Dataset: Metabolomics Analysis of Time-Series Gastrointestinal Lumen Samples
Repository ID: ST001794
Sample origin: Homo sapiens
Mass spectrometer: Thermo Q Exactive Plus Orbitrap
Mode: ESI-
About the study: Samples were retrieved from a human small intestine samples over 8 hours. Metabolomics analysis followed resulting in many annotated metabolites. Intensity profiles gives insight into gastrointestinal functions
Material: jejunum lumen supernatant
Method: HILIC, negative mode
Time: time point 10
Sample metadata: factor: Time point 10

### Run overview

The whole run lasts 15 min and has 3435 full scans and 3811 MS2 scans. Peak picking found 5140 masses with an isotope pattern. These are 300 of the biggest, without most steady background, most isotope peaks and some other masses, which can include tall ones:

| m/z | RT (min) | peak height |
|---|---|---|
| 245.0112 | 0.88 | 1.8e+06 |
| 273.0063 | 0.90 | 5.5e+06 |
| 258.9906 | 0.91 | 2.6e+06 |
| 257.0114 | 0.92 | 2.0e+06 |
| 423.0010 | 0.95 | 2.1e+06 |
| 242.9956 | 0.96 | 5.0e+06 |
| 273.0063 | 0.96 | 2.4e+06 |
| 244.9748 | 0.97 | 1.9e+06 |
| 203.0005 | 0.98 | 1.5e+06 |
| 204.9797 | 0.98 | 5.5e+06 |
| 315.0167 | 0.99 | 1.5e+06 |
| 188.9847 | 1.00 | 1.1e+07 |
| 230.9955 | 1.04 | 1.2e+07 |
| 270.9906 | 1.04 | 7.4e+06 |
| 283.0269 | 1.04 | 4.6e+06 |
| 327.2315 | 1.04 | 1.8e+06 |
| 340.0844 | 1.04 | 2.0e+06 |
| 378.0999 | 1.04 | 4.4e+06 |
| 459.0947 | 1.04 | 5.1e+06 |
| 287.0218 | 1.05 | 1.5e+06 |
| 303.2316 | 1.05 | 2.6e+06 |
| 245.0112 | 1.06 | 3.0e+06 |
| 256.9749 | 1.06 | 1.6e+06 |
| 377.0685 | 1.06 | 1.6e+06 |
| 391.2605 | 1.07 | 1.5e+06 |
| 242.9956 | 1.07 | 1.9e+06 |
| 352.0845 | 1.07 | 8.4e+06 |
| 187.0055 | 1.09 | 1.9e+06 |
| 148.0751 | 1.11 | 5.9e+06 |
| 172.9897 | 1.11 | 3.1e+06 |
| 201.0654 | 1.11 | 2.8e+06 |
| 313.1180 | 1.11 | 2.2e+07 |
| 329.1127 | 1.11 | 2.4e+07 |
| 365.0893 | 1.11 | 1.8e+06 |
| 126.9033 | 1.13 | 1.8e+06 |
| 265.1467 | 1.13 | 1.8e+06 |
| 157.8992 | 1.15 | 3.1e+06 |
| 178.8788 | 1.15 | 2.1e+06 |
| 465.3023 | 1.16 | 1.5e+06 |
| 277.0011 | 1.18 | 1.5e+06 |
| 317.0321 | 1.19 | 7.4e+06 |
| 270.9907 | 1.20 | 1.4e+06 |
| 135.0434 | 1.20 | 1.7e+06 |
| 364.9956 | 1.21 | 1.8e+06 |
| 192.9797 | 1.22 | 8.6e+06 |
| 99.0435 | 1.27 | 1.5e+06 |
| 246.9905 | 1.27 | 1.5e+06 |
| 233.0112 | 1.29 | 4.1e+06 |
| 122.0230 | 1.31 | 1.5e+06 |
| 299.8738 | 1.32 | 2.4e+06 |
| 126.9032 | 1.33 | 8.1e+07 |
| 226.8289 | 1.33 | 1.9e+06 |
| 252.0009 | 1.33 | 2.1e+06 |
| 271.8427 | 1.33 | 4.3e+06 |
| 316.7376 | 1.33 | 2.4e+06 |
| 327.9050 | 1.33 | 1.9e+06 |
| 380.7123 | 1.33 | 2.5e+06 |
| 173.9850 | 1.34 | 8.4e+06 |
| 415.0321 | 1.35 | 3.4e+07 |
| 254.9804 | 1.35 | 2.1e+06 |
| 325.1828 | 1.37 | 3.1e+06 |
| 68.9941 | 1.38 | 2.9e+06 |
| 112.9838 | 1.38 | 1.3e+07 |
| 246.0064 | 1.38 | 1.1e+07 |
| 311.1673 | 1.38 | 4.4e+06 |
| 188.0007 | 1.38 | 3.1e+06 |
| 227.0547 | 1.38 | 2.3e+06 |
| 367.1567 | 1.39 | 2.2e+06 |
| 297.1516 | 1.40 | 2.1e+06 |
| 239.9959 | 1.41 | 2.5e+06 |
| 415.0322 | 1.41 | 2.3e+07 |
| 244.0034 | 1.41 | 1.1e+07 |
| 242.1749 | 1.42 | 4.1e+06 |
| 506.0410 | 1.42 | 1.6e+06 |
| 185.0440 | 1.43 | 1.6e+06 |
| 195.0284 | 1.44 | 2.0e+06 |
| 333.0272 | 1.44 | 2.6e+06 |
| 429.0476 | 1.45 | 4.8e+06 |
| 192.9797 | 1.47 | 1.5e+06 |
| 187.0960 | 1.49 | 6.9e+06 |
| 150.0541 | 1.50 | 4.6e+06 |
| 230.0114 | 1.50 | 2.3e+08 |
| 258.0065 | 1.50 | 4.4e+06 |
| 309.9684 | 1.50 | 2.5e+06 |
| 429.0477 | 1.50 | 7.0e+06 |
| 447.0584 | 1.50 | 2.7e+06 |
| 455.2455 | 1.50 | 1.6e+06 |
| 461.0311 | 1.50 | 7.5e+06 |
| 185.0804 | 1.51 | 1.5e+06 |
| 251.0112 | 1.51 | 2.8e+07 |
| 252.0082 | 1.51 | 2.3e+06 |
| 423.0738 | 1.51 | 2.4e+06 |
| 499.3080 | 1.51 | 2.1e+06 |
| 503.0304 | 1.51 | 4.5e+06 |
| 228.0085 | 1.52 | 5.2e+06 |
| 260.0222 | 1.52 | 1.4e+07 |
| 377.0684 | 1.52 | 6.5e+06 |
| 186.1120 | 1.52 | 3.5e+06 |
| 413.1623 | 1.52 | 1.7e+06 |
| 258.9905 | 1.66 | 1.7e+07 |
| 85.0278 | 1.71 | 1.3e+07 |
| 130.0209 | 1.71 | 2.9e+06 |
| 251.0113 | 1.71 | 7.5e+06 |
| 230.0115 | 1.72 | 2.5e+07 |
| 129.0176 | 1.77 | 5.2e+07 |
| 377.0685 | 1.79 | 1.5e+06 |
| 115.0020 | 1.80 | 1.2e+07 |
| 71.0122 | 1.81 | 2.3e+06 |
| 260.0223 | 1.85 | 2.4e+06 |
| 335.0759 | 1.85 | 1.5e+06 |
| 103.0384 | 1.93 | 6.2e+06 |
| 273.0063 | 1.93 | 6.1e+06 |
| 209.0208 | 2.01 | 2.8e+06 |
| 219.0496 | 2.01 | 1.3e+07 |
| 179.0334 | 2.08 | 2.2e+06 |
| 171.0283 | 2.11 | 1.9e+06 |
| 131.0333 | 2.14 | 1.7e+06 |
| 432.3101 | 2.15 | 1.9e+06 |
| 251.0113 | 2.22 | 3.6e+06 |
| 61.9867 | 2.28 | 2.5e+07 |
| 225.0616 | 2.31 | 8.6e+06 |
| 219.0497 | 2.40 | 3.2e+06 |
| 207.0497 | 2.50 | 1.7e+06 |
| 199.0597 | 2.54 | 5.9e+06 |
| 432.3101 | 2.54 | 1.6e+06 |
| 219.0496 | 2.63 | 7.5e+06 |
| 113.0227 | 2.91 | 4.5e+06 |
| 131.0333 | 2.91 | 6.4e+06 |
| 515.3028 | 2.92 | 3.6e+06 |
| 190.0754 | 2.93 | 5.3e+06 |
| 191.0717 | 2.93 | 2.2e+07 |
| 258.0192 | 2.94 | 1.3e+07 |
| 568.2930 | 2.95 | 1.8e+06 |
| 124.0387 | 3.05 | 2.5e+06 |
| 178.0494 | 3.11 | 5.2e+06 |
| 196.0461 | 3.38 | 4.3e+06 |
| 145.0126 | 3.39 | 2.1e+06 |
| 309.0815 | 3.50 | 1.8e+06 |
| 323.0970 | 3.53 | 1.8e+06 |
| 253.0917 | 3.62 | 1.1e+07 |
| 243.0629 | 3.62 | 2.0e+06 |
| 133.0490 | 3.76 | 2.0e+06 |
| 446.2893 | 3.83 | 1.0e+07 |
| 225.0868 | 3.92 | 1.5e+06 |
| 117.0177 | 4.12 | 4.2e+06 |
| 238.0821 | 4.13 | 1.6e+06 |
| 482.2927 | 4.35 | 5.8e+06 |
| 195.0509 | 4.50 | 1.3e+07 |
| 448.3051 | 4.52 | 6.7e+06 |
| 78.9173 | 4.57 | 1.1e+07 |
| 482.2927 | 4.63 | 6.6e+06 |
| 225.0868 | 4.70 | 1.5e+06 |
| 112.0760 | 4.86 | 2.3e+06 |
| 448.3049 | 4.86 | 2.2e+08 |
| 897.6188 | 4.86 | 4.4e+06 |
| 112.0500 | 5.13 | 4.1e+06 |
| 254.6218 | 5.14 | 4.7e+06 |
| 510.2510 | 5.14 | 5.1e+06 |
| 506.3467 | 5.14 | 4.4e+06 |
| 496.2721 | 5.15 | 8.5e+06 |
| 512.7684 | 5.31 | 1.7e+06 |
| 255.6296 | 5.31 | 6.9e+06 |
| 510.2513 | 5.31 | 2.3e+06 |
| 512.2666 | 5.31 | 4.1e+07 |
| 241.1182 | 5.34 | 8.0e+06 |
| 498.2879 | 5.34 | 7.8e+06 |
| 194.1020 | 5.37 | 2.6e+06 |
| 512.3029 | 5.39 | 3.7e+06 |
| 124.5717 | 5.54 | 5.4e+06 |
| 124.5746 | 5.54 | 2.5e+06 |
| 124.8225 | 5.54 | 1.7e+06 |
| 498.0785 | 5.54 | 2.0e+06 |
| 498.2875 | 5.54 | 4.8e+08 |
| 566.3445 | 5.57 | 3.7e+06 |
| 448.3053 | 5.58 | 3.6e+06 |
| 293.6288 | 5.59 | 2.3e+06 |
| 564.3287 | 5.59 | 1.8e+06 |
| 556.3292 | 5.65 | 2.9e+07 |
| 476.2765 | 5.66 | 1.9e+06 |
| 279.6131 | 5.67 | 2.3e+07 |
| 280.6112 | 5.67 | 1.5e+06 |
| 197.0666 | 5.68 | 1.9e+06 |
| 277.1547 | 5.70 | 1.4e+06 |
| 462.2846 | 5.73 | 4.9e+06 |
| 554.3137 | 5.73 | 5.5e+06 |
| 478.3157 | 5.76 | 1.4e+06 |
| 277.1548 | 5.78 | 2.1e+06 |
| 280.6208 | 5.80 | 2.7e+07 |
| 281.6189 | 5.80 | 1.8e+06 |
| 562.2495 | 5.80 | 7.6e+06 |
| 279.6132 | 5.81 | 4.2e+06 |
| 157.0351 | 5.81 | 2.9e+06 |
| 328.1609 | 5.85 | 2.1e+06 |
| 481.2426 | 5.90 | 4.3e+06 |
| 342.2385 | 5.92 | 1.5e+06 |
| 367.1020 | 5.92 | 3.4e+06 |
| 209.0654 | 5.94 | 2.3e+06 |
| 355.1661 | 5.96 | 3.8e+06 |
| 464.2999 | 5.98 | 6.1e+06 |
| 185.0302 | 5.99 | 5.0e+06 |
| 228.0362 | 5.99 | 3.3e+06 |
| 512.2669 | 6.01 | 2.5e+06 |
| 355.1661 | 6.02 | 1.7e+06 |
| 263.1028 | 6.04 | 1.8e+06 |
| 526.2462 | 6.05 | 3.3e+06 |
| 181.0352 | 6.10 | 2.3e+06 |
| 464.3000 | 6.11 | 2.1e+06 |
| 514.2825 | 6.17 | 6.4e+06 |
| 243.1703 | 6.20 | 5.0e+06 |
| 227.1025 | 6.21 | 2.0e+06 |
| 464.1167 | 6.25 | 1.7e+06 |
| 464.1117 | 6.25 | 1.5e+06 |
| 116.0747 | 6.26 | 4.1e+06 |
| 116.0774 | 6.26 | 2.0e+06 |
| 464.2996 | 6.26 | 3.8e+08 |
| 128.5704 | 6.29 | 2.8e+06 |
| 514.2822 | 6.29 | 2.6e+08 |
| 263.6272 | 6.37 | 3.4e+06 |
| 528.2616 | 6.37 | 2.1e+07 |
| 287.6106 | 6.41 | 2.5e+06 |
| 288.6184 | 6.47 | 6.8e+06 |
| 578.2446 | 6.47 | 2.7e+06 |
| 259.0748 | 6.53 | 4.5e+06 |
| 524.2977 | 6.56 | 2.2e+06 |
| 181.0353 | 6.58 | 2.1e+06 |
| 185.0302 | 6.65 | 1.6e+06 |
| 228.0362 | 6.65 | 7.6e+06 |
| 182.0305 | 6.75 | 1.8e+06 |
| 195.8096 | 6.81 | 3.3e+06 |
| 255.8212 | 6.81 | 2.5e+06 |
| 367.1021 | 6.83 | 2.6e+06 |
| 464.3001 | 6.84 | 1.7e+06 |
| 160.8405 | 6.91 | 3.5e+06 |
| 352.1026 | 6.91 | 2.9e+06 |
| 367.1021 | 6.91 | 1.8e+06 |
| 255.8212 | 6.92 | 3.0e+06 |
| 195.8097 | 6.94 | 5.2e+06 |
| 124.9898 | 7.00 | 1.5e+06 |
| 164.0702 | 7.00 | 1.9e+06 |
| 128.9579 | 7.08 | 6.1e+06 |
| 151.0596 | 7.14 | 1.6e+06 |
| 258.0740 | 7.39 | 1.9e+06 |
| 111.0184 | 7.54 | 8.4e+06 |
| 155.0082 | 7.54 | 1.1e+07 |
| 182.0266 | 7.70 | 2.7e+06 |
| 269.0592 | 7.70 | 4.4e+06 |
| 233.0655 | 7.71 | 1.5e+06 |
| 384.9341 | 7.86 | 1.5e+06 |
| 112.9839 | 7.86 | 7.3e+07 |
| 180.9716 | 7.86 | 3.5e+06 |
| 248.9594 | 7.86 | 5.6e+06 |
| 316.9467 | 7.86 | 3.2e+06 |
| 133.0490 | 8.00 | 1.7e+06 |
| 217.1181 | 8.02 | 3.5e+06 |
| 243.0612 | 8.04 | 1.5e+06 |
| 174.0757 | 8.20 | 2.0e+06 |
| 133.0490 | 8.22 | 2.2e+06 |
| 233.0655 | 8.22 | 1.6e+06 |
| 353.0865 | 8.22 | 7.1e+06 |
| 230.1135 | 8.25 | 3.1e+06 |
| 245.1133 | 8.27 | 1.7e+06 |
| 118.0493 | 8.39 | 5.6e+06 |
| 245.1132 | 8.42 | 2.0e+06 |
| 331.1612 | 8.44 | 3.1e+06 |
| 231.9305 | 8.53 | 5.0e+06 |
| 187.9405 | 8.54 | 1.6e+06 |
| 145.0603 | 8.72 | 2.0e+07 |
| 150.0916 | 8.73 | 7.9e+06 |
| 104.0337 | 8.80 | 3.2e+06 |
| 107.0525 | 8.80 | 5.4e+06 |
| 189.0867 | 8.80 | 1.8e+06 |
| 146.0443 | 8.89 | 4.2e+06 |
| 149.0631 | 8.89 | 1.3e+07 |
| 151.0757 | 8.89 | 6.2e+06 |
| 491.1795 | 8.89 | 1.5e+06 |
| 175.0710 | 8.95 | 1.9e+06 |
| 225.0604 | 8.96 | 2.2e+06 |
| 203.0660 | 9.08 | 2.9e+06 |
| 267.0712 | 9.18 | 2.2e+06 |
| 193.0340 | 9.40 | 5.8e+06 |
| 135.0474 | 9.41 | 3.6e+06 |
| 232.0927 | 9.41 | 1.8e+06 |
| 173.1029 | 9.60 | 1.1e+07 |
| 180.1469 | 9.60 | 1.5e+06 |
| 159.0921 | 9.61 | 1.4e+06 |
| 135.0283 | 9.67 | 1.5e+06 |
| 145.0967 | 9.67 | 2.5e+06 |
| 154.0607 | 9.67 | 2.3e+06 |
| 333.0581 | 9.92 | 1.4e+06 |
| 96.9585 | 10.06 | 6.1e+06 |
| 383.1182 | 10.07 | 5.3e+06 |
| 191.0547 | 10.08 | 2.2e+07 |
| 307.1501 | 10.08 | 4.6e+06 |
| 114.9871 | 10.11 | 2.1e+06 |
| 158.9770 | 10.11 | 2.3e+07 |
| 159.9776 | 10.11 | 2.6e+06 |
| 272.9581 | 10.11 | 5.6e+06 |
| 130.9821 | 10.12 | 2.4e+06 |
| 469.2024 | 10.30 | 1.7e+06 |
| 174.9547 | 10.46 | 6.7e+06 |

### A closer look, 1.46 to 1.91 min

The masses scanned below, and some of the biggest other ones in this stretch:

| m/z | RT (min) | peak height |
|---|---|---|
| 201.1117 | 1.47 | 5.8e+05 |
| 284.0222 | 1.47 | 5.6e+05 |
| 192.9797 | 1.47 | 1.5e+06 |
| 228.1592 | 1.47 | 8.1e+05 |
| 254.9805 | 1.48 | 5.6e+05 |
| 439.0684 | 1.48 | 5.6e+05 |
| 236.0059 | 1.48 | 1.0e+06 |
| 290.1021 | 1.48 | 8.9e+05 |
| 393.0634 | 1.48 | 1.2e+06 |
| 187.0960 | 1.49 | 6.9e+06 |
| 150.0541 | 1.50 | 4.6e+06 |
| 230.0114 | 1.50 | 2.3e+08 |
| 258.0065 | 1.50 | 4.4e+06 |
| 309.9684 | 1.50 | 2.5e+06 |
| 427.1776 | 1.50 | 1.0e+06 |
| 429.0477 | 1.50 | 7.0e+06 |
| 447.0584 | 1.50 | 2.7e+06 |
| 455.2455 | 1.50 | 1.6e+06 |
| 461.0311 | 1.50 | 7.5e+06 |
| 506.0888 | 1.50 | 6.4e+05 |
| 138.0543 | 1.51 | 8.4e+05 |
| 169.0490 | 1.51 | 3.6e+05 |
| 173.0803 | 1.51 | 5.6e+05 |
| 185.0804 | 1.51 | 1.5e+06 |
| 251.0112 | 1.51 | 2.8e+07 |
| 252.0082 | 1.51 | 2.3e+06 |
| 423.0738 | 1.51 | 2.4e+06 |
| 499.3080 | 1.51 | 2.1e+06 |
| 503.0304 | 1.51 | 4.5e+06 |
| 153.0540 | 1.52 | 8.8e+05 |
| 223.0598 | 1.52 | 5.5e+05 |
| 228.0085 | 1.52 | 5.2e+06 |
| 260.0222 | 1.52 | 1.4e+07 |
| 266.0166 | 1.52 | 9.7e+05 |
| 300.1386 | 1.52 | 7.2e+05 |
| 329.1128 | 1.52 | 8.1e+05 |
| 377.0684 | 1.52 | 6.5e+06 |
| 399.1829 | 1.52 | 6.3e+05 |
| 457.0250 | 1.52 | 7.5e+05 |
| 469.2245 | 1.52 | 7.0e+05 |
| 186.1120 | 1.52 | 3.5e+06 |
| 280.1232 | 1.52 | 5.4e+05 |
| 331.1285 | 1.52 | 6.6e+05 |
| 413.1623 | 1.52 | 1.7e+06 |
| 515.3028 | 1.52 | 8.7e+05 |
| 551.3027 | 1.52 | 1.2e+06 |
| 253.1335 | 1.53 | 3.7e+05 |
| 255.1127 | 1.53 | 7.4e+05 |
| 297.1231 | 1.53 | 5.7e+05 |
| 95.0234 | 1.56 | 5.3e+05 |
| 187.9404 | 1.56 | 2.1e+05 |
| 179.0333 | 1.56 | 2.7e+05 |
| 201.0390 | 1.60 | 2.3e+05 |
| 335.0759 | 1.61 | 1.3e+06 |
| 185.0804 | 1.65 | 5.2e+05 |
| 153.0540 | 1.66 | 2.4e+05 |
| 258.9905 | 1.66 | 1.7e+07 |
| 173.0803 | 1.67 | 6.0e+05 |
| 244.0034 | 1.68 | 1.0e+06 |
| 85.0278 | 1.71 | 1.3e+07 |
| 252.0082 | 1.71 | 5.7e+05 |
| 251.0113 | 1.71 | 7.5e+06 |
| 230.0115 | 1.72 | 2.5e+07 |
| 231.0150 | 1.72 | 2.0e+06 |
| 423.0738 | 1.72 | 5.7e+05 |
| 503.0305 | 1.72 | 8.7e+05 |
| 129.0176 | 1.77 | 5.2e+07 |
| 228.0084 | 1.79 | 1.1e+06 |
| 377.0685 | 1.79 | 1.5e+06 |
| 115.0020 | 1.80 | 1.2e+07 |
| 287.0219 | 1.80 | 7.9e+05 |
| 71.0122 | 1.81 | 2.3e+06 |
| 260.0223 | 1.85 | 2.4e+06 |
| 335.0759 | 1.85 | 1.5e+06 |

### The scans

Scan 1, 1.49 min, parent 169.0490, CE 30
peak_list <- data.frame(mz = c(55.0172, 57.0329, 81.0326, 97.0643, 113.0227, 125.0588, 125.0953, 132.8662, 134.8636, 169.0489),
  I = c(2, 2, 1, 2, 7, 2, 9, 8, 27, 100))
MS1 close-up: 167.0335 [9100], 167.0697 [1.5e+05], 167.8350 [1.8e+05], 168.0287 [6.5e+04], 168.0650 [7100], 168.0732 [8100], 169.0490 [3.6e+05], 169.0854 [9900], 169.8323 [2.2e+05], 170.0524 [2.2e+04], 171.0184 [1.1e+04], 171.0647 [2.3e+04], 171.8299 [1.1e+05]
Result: Likely formula C8H10O4 ([M-H]-, ion C8H9O4-).

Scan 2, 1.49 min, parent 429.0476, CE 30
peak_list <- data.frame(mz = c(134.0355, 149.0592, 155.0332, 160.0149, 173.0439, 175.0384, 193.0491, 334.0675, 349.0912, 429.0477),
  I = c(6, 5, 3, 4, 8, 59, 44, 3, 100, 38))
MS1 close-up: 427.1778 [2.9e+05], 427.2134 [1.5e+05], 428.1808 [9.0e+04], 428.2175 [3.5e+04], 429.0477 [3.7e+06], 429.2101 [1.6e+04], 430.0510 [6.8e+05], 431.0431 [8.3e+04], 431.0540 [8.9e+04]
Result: Likely formula C17H18O11S ([M-H]-, ion C17H17O11S-). (p = 0.98). Class: Cinnamic acids and derivatives.
Annotated peaks: 429.0477 C17H17O11S- precursor | 349.0912 C17H17O8- loss of SO3 | 193.0491 C10H9O4- | 175.0384 C10H7O3- | 173.0439 C7H9O5- | 149.0592 C9H9O2-
Ranked candidates for C17H18O11S [M-H]-: 0.13 COc1cc(C=CC(=O)OC2CC3(O)CC(OC3=O)C2O)ccc1OS(=O)(=O)O (in silico) | 0.04 COc1cc(C=CC(=O)OC2C(O)CC3(O)CC2OC3=O)ccc1OS(=O)(=O)O (in silico) | 0.03 COc1cc(C=CC(=O)OC2CC(C(=O)O)=CC(O)C2OS(=O)(=O)O)ccc1O (in silico) | 0.80 something else

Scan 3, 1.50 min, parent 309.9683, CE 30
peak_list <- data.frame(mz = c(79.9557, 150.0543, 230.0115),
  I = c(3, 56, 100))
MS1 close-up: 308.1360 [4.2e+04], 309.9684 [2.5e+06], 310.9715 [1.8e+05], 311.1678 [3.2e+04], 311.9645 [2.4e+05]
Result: Likely formula C8H9NO8S2 ([M-H]-, ion C8H8NO8S2-). (p = 0.98).
Annotated peaks: 230.0115 C8H8NO5S- loss of SO3 | 150.0543 C8H8NO2-

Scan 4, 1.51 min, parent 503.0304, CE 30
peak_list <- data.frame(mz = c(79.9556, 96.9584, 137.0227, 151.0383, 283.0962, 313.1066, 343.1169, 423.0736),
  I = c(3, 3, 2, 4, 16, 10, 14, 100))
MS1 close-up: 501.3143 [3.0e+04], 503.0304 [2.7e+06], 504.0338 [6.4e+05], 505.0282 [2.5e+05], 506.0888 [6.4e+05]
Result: Likely formula C19H20O12S2 ([M-H]-, ion C19H19O12S2-). (p = 0.98).
Annotated peaks: 423.0736 C19H19O9S- loss of SO3 | 313.1066 C18H17O5- | 283.0962 C17H15O4- | 151.0383 C8H7O3-
Ranked candidates for C19H20O12S2 [M-H]-: 0.07 COc1cc(C2OCC3C(c4ccc(OS(=O)(=O)O)c(O)c4)OCC23)ccc1OS(=O)(=O)O (in silico) | 0.06 COc1cc(C2OCC3C(c4ccc(O)c(OS(=O)(=O)O)c4)OCC23)ccc1OS(=O)(=O)O (in silico) | 0.03 COc1cc(C2OCC3C(c4ccc(OS(=O)(=O)O)c(OS(=O)(=O)O)c4)OCC23)ccc1O (in silico) | 0.84 something else

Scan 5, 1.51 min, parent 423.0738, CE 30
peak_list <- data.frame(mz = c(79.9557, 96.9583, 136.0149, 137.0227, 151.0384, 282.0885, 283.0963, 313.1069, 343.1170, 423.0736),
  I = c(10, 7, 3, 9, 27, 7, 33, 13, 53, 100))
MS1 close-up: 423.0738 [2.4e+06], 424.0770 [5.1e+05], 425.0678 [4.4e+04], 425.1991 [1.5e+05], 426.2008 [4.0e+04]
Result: Comes out with scan 4, whose fragments include this mass, so it may be a piece broken off in the ion source. Without that clue: Ion formula C19H19O9S-; adduct and structure open. (p = 0.99).
Annotated peaks: 423.0736 C19H19O9S- precursor | 343.1170 C19H19O6- loss of SO3 | 313.1069 C18H17O5- | 283.0963 C17H15O4- | 282.0885 C17H14O4-• | 151.0384 C8H7O3- | 137.0227 C7H5O3- | 96.9583 HO4S-

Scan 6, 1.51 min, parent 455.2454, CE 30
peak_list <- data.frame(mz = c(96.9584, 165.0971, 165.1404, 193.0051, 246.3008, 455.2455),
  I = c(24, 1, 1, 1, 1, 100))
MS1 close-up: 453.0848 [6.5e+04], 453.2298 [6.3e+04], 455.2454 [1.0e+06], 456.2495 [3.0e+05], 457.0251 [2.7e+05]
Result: Tentatively SLCA - Sulfolithocholic acid, CC(CCC(=O)O)C1CCC2C3CCC4CC(OS(=O)(=O)O)CCC4(C)C3CCC12C or a related isomer (C24H40O6S, [M-H]-). (p = 0.63).
Annotated peaks: 455.2455 C24H39O6S- precursor | 96.9584 HO4S-
Ranked candidates for C24H40O6S [M-H]-: 0.49 SLCA - Sulfolithocholic acid, CC(CCC(=O)O)C1CCC2C3CCC4CC(OS(=O)(=O)O)CCC4(C)C3CCC12C | 0.51 something else

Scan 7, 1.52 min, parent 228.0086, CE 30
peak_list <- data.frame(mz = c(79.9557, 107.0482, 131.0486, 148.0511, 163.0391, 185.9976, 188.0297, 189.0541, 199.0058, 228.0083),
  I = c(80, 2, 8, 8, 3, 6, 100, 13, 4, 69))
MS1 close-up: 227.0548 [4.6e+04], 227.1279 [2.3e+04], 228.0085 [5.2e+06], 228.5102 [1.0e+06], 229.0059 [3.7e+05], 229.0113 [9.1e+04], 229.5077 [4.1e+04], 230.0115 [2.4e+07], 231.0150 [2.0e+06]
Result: Reads as multiply charged ion. This ion alone may not settle the call. (p = 0.90)

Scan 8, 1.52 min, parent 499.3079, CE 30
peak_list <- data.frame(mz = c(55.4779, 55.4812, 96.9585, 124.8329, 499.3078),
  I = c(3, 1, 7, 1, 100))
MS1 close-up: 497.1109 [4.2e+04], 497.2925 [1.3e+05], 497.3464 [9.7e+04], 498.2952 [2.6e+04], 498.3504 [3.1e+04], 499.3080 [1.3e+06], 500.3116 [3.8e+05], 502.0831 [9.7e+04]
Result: Likely formula C27H48O6S ([M-H]-, ion C27H47O6S-). (p = 0.96). Class: Steroids and steroid derivatives.
Annotated peaks: 499.3078 C27H47O6S- precursor | 96.9585 HO4S-
Ranked candidates for C27H48O6S [M-H]-: 0.18 CC(C)CCCC(C)C1CCC2C3CC(O)C4(O)CC(OS(=O)(=O)O)CCC4(C)C3CCC12C | 0.11 CC(C)C(CCC(C)C1CCC2C3C(O)CC4CC(O)CCC4(C)C3CCC12C)OS(=O)(=O)O | 0.06 CC(CCC(O)(OS(=O)(=O)O)C(C)C)C1CCC2C3C(O)CC4CCCCC4(C)C3CCC12C | 0.65 something else

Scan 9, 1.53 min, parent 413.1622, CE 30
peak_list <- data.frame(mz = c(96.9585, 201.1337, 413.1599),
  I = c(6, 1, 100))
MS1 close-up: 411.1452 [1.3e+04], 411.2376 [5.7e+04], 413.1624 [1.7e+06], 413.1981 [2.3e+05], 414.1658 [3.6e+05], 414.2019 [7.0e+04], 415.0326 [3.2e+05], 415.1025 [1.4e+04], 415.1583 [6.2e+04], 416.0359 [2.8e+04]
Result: [M+HCOO]- of C19H28O5S; best candidate, uncertain: dehydroepiandrosterone sulfate, CC12CCC3C(CC=C4CC(OS(=O)(=O)O)CCC43C)C1CCC2=O. (p = 0.54). Class: Steroids and steroid derivatives. This ion alone may not settle the call.
Annotated peaks: 413.1599 C20H29O7S- precursor | 96.9585 HO4S-

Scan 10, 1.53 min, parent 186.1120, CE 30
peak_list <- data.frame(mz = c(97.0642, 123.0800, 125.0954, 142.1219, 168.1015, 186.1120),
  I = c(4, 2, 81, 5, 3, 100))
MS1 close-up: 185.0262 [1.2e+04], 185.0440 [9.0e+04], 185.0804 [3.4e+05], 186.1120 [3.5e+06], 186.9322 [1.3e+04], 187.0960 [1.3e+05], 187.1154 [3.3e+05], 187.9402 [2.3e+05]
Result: [M-H]- of C9H17NO3; best candidate, uncertain: 9-amino-9-oxononanoic acid, NC(=O)CCCCCCCC(=O)O. (p = 0.62). Class: Fatty Acyls.
Annotated peaks: 186.1120 C9H16NO3- precursor | 168.1015 C9H14NO2- loss of H2O | 142.1219 C8H16NO- loss of CO2 | 125.0954 C8H13O- loss of CH3NO2 | 97.0642 C6H9O- loss of C3H7NO2
Ranked candidates for C9H17NO3 [M-H]-: 0.62 9-amino-9-oxononanoic acid, NC(=O)CCCCCCCC(=O)O | 0.04 8-amino-2-methyl-8-oxooctanoic acid, CC(CCCCCC(N)=O)C(=O)O | 0.34 something else

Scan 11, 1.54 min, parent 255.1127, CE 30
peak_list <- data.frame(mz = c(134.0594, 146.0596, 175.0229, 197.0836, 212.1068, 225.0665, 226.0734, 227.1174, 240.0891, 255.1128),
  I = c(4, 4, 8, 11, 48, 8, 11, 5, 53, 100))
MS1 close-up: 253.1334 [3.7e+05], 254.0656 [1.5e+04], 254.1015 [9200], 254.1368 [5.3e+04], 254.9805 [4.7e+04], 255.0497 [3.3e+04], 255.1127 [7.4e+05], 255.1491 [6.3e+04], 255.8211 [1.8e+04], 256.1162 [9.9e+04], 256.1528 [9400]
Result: Ion formula C15H15N2O2-; adduct and structure open. (p = 0.99).
Annotated peaks: 255.1128 C15H15N2O2- precursor | 240.0891 C14H12N2O2-• | 227.1174 C14H15N2O- loss of CO | 226.0734 C13H10N2O2-• | 212.1068 C14H14NO- loss of HNCO | 197.0836 C13H11NO-• | 146.0596 C9H8NO- | 134.0594 C8H8NO-

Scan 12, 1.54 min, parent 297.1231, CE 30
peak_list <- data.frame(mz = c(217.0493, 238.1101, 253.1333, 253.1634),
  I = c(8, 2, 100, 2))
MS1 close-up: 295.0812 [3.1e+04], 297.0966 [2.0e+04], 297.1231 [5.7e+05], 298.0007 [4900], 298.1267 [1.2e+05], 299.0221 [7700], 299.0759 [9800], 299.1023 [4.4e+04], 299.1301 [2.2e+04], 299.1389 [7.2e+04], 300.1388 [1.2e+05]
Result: Likely formula C17H18N2O3 ([M-H]-, ion C17H17N2O3-). A better scan would help confirm this. (p = 0.82).
Annotated peaks: 253.1333 C16H17N2O- loss of CO2
Ranked candidates for C17H18N2O3 [M-H]-: 0.10 2-[(3-tert-butyl-4-hydroxyphenyl)diazenyl]benzoic acid, CC(C)(C)c1cc(N=Nc2ccccc2C(=O)O)ccc1O | 0.90 something else

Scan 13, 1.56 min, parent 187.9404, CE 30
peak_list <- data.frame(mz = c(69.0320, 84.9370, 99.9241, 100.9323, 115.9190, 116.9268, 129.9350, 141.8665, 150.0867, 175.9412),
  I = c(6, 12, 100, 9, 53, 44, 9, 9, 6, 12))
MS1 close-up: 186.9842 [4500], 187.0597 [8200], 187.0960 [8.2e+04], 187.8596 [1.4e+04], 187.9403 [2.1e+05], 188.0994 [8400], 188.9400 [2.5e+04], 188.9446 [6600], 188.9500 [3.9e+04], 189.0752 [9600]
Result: Reads as inorganic or metal-containing ion. (p = 0.80)

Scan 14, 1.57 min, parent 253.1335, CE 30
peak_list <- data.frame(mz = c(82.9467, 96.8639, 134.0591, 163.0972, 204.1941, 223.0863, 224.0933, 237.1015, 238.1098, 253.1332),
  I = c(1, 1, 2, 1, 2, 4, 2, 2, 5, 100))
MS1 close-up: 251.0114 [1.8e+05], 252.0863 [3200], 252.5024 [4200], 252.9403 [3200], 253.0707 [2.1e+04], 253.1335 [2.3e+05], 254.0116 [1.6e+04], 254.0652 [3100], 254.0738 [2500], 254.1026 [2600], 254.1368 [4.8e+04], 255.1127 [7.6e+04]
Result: Elutes with scan 12, which has this ion among its fragments, so it may be a piece broken off in the ion source. Without that clue: Ion formula C16H17N2O-; adduct and structure open. (p = 0.91).
Annotated peaks: 253.1332 C16H17N2O- precursor | 238.1098 C15H14N2O-• | 237.1015 C15H13N2O- loss of CH4 | 224.0933 C14H12N2O-• | 223.0863 C14H11N2O- loss of C2H6 | 134.0591 C8H8NO-

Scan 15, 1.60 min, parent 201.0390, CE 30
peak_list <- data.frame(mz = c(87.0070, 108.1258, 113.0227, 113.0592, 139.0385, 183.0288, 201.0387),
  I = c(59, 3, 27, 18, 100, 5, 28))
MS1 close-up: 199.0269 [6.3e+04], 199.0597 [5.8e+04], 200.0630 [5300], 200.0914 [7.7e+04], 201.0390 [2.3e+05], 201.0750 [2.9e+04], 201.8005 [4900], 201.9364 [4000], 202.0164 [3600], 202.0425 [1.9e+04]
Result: Ion formula C8H9O6-; adduct and structure open. (p = 0.94).
Annotated peaks: 201.0387 C8H9O6- precursor | 183.0288 C8H7O5- loss of H2O | 139.0385 C7H7O3- loss of CH2O3 | 113.0592 C6H9O2- loss of C2O4 | 113.0227 C5H5O3- loss of C3H4O3 | 87.0070 C3H3O3-

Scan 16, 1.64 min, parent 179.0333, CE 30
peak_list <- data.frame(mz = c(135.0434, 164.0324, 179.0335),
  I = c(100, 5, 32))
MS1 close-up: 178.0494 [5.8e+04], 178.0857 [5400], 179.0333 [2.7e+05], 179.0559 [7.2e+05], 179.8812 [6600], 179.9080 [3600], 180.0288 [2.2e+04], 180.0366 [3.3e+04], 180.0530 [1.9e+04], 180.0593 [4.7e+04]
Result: Likely formula C9H8O4 ([M-H]-, ion C9H7O4-). A better scan would help confirm this. (p = 0.79) The spectrum may be mixed.
Annotated peaks: 179.0335 C9H7O4- precursor | 135.0434 C8H7O2- loss of CO2

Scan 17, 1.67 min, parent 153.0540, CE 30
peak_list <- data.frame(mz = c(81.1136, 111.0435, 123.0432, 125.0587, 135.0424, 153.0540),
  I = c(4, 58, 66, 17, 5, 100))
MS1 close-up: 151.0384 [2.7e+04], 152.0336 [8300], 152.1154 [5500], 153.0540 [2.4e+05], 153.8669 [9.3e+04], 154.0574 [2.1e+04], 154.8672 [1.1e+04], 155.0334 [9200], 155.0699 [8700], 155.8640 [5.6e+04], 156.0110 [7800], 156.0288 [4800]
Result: Likely formula C8H10O3 ([M-H]-, ion C8H9O3-). (p = 0.83).
Annotated peaks: 153.0540 C8H9O3- precursor | 125.0587 C7H9O2- loss of CO | 123.0432 C7H7O2- loss of CH2O | 111.0435 C6H7O2- loss of C2H2O

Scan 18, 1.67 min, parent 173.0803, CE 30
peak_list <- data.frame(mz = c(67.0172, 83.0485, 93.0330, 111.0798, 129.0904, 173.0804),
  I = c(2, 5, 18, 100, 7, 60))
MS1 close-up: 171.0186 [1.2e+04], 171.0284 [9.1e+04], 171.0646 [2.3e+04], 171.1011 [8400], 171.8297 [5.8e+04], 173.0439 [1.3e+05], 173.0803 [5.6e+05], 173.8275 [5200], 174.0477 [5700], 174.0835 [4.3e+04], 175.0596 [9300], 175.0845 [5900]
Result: [M-H]- of C8H14O4, probably Suberic acid, O=C(O)CCCCCCC(=O)O. (p = 0.81). Class: Fatty Acyls.
Annotated peaks: 173.0804 C8H13O4- precursor | 129.0904 C7H13O2- loss of CO2 | 111.0798 C7H11O- loss of CH2O3 | 93.0330 C6H5O- | 83.0485 C5H7O- loss of C3H6O3
Ranked candidates for C8H14O4 [M-H]-: 0.81 Suberic acid, O=C(O)CCCCCCC(=O)O | 0.19 something else

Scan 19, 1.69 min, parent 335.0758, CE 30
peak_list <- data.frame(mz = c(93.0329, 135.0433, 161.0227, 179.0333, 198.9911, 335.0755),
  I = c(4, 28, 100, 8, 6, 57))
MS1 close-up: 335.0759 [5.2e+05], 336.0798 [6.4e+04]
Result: Best ion formula, uncertain: C16H15O8-. (p = 0.87). Class: Cinnamic acids and derivatives.
Annotated peaks: 335.0755 C16H15O8- precursor | 179.0333 C9H7O4- | 161.0227 C9H5O3- | 135.0433 C8H7O2- | 93.0329 C6H5O-

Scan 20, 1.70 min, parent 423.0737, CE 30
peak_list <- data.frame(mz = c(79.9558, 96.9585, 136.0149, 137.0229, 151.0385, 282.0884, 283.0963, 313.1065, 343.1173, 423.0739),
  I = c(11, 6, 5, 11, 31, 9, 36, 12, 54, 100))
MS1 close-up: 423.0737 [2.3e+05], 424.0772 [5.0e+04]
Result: Ion formula C19H19O9S-; adduct and structure open. (p = 0.99).
Annotated peaks: 423.0739 C19H19O9S- precursor | 343.1173 C19H19O6- loss of SO3 | 313.1065 C18H17O5- | 283.0963 C17H15O4- | 282.0884 C17H14O4-• | 151.0385 C8H7O3- | 137.0229 C7H5O3- | 96.9585 HO4S-

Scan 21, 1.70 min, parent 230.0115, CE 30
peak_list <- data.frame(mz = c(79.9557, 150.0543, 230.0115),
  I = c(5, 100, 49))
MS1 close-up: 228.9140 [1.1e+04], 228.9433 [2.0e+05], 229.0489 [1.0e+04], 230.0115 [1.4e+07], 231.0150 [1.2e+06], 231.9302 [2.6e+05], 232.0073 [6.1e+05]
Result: [M-H]- of C8H9NO5S: Paracetamol sulfate, CC(=O)Nc1ccc(OS(=O)(=O)O)cc1. (p = 0.96).
Annotated peaks: 230.0115 C8H8NO5S- precursor | 150.0543 C8H8NO2- (piece *Oc1ccc(NC(C)=O)cc1)
Ranked candidates for C8H9NO5S [M-H]-: 0.96 Paracetamol sulfate, CC(=O)Nc1ccc(OS(=O)(=O)O)cc1 | 0.04 something else

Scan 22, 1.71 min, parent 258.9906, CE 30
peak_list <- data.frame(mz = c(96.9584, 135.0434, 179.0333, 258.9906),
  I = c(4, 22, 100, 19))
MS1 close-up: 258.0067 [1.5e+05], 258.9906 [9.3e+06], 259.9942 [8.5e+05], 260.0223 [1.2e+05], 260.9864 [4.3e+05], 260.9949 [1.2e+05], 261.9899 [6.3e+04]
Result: Likely formula C9H8O7S ([M-H]-, ion C9H7O7S-). (p = 1.00).
Annotated peaks: 258.9906 C9H7O7S- precursor | 179.0333 C9H7O4- loss of SO3 | 135.0434 C8H7O2- | 96.9584 HO4S-

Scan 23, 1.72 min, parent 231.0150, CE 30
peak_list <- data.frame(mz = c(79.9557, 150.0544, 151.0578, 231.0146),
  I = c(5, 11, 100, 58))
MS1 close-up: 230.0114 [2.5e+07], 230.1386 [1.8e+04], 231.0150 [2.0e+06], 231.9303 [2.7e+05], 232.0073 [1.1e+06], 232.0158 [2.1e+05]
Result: Ion formula C8H8NO5S-; adduct and structure open. The selected precursor is its M+1 isotope peak.

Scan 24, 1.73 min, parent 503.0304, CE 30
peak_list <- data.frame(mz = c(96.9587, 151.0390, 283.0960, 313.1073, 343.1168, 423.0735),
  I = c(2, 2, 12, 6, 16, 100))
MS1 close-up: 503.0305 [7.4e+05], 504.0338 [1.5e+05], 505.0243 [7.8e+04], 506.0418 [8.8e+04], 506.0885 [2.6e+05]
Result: Likely formula C19H20O12S2 ([M-H]-, ion C19H19O12S2-). (p = 0.98).
Annotated peaks: 423.0735 C19H19O9S- loss of SO3 | 283.0960 C17H15O4-
Ranked candidates for C19H20O12S2 [M-H]-: 0.07 COc1cc(C2OCC3C(c4ccc(OS(=O)(=O)O)c(O)c4)OCC23)ccc1OS(=O)(=O)O (in silico) | 0.06 COc1cc(C2OCC3C(c4ccc(O)c(OS(=O)(=O)O)c4)OCC23)ccc1OS(=O)(=O)O (in silico) | 0.03 COc1cc(C2OCC3C(c4ccc(OS(=O)(=O)O)c(OS(=O)(=O)O)c4)OCC23)ccc1O (in silico) | 0.84 something else

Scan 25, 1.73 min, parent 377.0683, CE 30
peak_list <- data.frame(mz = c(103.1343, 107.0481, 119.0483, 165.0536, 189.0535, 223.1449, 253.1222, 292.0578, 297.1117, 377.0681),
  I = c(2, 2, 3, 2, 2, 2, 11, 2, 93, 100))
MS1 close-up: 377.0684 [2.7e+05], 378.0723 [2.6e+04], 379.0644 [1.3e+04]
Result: Likely formula C18H18O7S ([M-H]-, ion C18H17O7S-). (p = 0.99).
Annotated peaks: 377.0681 C18H17O7S- precursor | 297.1117 C18H17O4- loss of SO3 | 253.1222 C17H17O2-
Ranked candidates for C18H18O7S [M-H]-: 0.27 Enterolactone 3''-sulfate, O=C1OCC(Cc2cccc(OS(=O)(=O)O)c2)C1Cc1cccc(O)c1 | 0.27 Enterolactone 3'-sulfate, O=C1OCC(Cc2cccc(O)c2)C1Cc1cccc(OS(=O)(=O)O)c1 | 0.46 something else

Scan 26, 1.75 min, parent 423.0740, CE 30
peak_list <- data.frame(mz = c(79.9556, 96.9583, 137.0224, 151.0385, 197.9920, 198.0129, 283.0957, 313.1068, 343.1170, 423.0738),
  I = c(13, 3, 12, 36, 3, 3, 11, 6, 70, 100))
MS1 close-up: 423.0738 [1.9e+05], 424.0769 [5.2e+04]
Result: Appears at about the same time as scan 24, whose fragments include this mass, so it may be a piece broken off in the ion source. Without that clue: Ion formula C19H19O9S-; adduct and structure open. (p = 0.99).
Annotated peaks: 423.0738 C19H19O9S- precursor | 343.1170 C19H19O6- loss of SO3 | 313.1068 C18H17O5- | 283.0957 C17H15O4- | 151.0385 C8H7O3- | 137.0224 C7H5O3- | 96.9583 HO4S-

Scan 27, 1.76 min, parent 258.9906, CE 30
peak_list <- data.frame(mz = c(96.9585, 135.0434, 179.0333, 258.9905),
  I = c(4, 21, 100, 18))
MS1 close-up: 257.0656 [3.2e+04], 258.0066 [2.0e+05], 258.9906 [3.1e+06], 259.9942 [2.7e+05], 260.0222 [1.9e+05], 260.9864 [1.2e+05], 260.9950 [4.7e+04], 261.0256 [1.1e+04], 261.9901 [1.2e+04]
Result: Likely formula C9H8O7S ([M-H]-, ion C9H7O7S-). (p = 1.00).
Annotated peaks: 258.9905 C9H7O7S- precursor | 179.0333 C9H7O4- loss of SO3 | 135.0434 C8H7O2- | 96.9585 HO4S-

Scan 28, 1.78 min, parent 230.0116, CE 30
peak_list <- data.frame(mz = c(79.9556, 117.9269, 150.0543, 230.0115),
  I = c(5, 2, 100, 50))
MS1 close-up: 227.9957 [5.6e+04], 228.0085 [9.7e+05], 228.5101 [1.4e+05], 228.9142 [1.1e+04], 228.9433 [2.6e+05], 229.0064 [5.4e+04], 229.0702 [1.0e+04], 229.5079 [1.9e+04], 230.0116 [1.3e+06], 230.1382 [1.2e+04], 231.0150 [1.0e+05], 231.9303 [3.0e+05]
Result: Likely formula C8H9NO5S ([M-H]-, ion C8H8NO5S-). (p = 0.97).
Annotated peaks: 230.0115 C8H8NO5S- precursor | 150.0543 C8H8NO2- loss of SO3
Ranked candidates for C8H9NO5S [M-H]-: 0.14 Paracetamol sulfate, CC(=O)Nc1ccc(OS(=O)(=O)O)cc1 | 0.04 Benzeneacetamide-4-O-sulphate, NC(=O)Cc1ccc(OS(=O)(=O)O)cc1 | 0.82 something else

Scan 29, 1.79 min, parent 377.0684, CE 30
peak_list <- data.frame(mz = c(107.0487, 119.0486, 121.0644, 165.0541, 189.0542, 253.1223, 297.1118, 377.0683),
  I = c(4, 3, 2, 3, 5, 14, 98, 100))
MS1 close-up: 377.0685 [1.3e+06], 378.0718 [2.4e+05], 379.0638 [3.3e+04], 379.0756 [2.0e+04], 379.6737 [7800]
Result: Likely formula C18H18O7S ([M-H]-, ion C18H17O7S-). (p = 0.99).
Annotated peaks: 377.0683 C18H17O7S- precursor | 297.1118 C18H17O4- loss of SO3 | 253.1223 C17H17O2- | 189.0542 C11H9O3-
Ranked candidates for C18H18O7S [M-H]-: 0.27 Enterolactone 3''-sulfate, O=C1OCC(Cc2cccc(OS(=O)(=O)O)c2)C1Cc1cccc(O)c1 | 0.27 Enterolactone 3'-sulfate, O=C1OCC(Cc2cccc(O)c2)C1Cc1cccc(OS(=O)(=O)O)c1 | 0.46 something else

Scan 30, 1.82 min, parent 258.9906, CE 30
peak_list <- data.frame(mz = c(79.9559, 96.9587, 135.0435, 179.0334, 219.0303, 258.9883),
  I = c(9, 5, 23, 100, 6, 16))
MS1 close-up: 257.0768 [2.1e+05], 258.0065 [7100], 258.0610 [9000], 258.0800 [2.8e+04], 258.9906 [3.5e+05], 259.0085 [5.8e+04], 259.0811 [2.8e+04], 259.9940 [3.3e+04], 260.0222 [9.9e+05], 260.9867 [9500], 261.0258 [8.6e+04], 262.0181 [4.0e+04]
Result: Likely formula C9H8O7S ([M-H]-, ion C9H7O7S-). (p = 0.99).
Annotated peaks: 258.9883 C9H7O7S- precursor | 179.0334 C9H7O4- loss of SO3 | 135.0435 C8H7O2- | 96.9587 HO4S-

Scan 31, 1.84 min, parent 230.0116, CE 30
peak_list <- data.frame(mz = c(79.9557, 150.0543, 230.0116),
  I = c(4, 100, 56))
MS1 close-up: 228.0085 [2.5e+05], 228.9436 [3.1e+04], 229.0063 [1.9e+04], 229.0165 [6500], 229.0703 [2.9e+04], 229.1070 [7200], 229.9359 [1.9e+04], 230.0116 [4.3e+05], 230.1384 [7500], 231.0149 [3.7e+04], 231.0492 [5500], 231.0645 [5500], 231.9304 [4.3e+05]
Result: [M-H]- of C8H9NO5S: Paracetamol sulfate, CC(=O)Nc1ccc(OS(=O)(=O)O)cc1. (p = 0.96).
Annotated peaks: 230.0116 C8H8NO5S- precursor | 150.0543 C8H8NO2- (piece *Oc1ccc(NC(C)=O)cc1)
Ranked candidates for C8H9NO5S [M-H]-: 0.96 Paracetamol sulfate, CC(=O)Nc1ccc(OS(=O)(=O)O)cc1 | 0.04 something else

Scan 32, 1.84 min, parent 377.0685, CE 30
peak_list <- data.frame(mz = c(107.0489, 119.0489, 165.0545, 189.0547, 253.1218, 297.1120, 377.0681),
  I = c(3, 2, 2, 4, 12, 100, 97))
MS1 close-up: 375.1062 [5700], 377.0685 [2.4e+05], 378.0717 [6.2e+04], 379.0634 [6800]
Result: Likely formula C18H18O7S ([M-H]-, ion C18H17O7S-). (p = 0.99).
Annotated peaks: 377.0681 C18H17O7S- precursor | 297.1120 C18H17O4- loss of SO3 | 253.1218 C17H17O2- | 189.0547 C11H9O3-
Ranked candidates for C18H18O7S [M-H]-: 0.27 Enterolactone 3''-sulfate, O=C1OCC(Cc2cccc(OS(=O)(=O)O)c2)C1Cc1cccc(O)c1 | 0.27 Enterolactone 3'-sulfate, O=C1OCC(Cc2cccc(O)c2)C1Cc1cccc(OS(=O)(=O)O)c1 | 0.46 something else

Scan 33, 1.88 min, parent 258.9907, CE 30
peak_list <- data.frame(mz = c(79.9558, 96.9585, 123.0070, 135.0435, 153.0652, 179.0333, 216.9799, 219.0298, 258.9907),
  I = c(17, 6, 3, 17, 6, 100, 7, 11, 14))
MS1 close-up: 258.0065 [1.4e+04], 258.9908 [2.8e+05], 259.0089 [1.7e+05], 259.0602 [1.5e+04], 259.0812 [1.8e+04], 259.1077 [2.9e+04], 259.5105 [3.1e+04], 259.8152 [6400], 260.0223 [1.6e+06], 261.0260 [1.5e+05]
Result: Likely formula C9H8O7S ([M-H]-, ion C9H7O7S-). (p = 0.96).
Annotated peaks: 258.9907 C9H7O7S- precursor | 216.9799 C7H5O6S- loss of C2H2O | 179.0333 C9H7O4- loss of SO3 | 135.0435 C8H7O2- | 96.9585 HO4S-

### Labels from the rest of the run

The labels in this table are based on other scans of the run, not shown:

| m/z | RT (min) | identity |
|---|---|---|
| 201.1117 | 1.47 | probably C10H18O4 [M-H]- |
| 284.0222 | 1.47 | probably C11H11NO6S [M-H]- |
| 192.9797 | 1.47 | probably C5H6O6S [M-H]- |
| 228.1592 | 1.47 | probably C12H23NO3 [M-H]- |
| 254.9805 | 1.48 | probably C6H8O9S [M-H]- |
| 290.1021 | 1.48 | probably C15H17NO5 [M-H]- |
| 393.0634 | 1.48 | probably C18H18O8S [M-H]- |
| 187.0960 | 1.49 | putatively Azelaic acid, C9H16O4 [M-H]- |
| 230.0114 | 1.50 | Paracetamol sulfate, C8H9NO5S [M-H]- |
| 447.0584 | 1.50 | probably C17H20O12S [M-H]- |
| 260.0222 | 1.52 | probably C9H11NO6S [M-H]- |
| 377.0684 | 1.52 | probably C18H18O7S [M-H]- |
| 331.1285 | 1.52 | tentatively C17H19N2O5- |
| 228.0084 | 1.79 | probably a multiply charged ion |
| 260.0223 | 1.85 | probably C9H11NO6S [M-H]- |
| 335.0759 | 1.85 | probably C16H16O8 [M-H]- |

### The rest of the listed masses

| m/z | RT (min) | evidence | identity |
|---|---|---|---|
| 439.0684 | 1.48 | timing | probably [M+HCOO]- of the molecule that gives 393.0634 (C18H18O8S) |
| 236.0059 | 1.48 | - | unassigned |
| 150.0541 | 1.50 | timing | probably an in-source fragment of the molecule that gives 309.9684 (C8H9NO8S2) |
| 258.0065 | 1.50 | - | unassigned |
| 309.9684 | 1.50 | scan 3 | probably C8H9NO8S2 [M-H]- |
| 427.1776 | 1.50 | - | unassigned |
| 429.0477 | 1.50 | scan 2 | probably C17H18O11S [M-H]- |
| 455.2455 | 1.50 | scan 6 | tentatively SLCA - Sulfolithocholic acid or an isomer, C24H40O6S [M-H]- |
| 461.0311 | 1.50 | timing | probably [2M-H]- of the molecule that gives 230.0114 (Paracetamol sulfate) |
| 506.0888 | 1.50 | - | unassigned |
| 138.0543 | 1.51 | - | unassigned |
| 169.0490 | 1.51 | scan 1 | probably C8H10O4 [M-H]- |
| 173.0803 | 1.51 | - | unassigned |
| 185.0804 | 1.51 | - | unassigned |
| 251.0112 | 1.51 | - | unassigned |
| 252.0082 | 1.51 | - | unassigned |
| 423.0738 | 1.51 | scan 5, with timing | C19H19O9S-, probably an in-source fragment of the molecule that gives 503.0304 (C19H20O12S2) |
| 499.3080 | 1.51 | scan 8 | probably C27H48O6S [M-H]- |
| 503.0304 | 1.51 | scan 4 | probably C19H20O12S2 [M-H]- |
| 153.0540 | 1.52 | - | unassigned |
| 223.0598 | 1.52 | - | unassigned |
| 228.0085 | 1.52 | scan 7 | probably a multiply charged ion |
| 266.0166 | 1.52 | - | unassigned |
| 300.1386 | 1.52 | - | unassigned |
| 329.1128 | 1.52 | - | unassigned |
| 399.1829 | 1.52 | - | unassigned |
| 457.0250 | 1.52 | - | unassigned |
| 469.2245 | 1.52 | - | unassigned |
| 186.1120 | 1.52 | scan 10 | tentatively 9-amino-9-oxononanoic acid, C9H17NO3 [M-H]- |
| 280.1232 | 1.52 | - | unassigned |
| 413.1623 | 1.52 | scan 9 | tentatively dehydroepiandrosterone sulfate, C19H28O5S [M+HCOO]- |
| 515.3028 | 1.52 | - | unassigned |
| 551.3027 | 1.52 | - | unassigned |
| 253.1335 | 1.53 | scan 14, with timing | C16H17N2O-, probably an in-source fragment of the molecule that gives 297.1231 (C17H18N2O3) |
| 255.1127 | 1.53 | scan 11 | C15H15N2O2- |
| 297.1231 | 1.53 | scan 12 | probably C17H18N2O3 [M-H]- |
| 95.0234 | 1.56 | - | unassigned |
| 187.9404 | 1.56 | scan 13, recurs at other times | probably an inorganic or metal-containing ion (perhaps background, or a peak's tail) |
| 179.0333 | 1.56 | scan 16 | probably C9H8O4 [M-H]- (the spectrum may be mixed) |
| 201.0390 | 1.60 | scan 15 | C8H9O6- |
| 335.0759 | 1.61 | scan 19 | tentatively C16H15O8- |
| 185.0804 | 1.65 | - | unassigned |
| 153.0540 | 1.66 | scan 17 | probably C8H10O3 [M-H]- |
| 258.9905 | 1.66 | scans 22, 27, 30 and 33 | probably C9H8O7S [M-H]- |
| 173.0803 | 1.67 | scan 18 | likely Suberic acid, C8H14O4 [M-H]- |
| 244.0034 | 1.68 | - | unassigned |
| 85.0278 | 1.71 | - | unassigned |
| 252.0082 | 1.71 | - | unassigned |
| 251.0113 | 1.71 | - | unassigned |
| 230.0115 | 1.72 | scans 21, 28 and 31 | Paracetamol sulfate, C8H9NO5S [M-H]- |
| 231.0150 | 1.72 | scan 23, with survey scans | probably an isotope peak of 230.0115 |
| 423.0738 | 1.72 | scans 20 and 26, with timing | C19H19O9S-, probably an in-source fragment of the molecule that gives 503.0305 (C19H20O12S2) |
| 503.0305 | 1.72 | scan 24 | probably C19H20O12S2 [M-H]- |
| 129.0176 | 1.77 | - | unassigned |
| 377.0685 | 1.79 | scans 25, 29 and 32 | probably C18H18O7S [M-H]- |
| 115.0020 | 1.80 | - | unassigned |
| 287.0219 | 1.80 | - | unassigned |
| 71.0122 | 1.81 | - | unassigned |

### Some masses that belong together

- At 1.48 min, 2 masses probably come from one molecule, C18H18O8S: 393.0634 [M-H]- and 439.0684 [M+HCOO]-.
- At 1.50 min, 2 masses probably come from one molecule, Paracetamol sulfate (C8H9NO5S): 230.0114 [M-H]- and 461.0311 [2M-H]-.
- At 1.50 min, 2 masses probably come from one molecule, C8H9NO8S2: 309.9684 [M-H]- and 150.0541 fragment.
- At 1.51 min, 2 masses probably come from one molecule, C19H20O12S2: 503.0304 [M-H]- and 423.0738 fragment.
- At 1.53 min, 2 masses probably come from one molecule, C17H18N2O3: 297.1231 [M-H]- and 253.1335 fragment.
- At 1.72 min, 2 masses probably come from one molecule, C19H20O12S2: 503.0305 [M-H]- and 423.0738 fragment.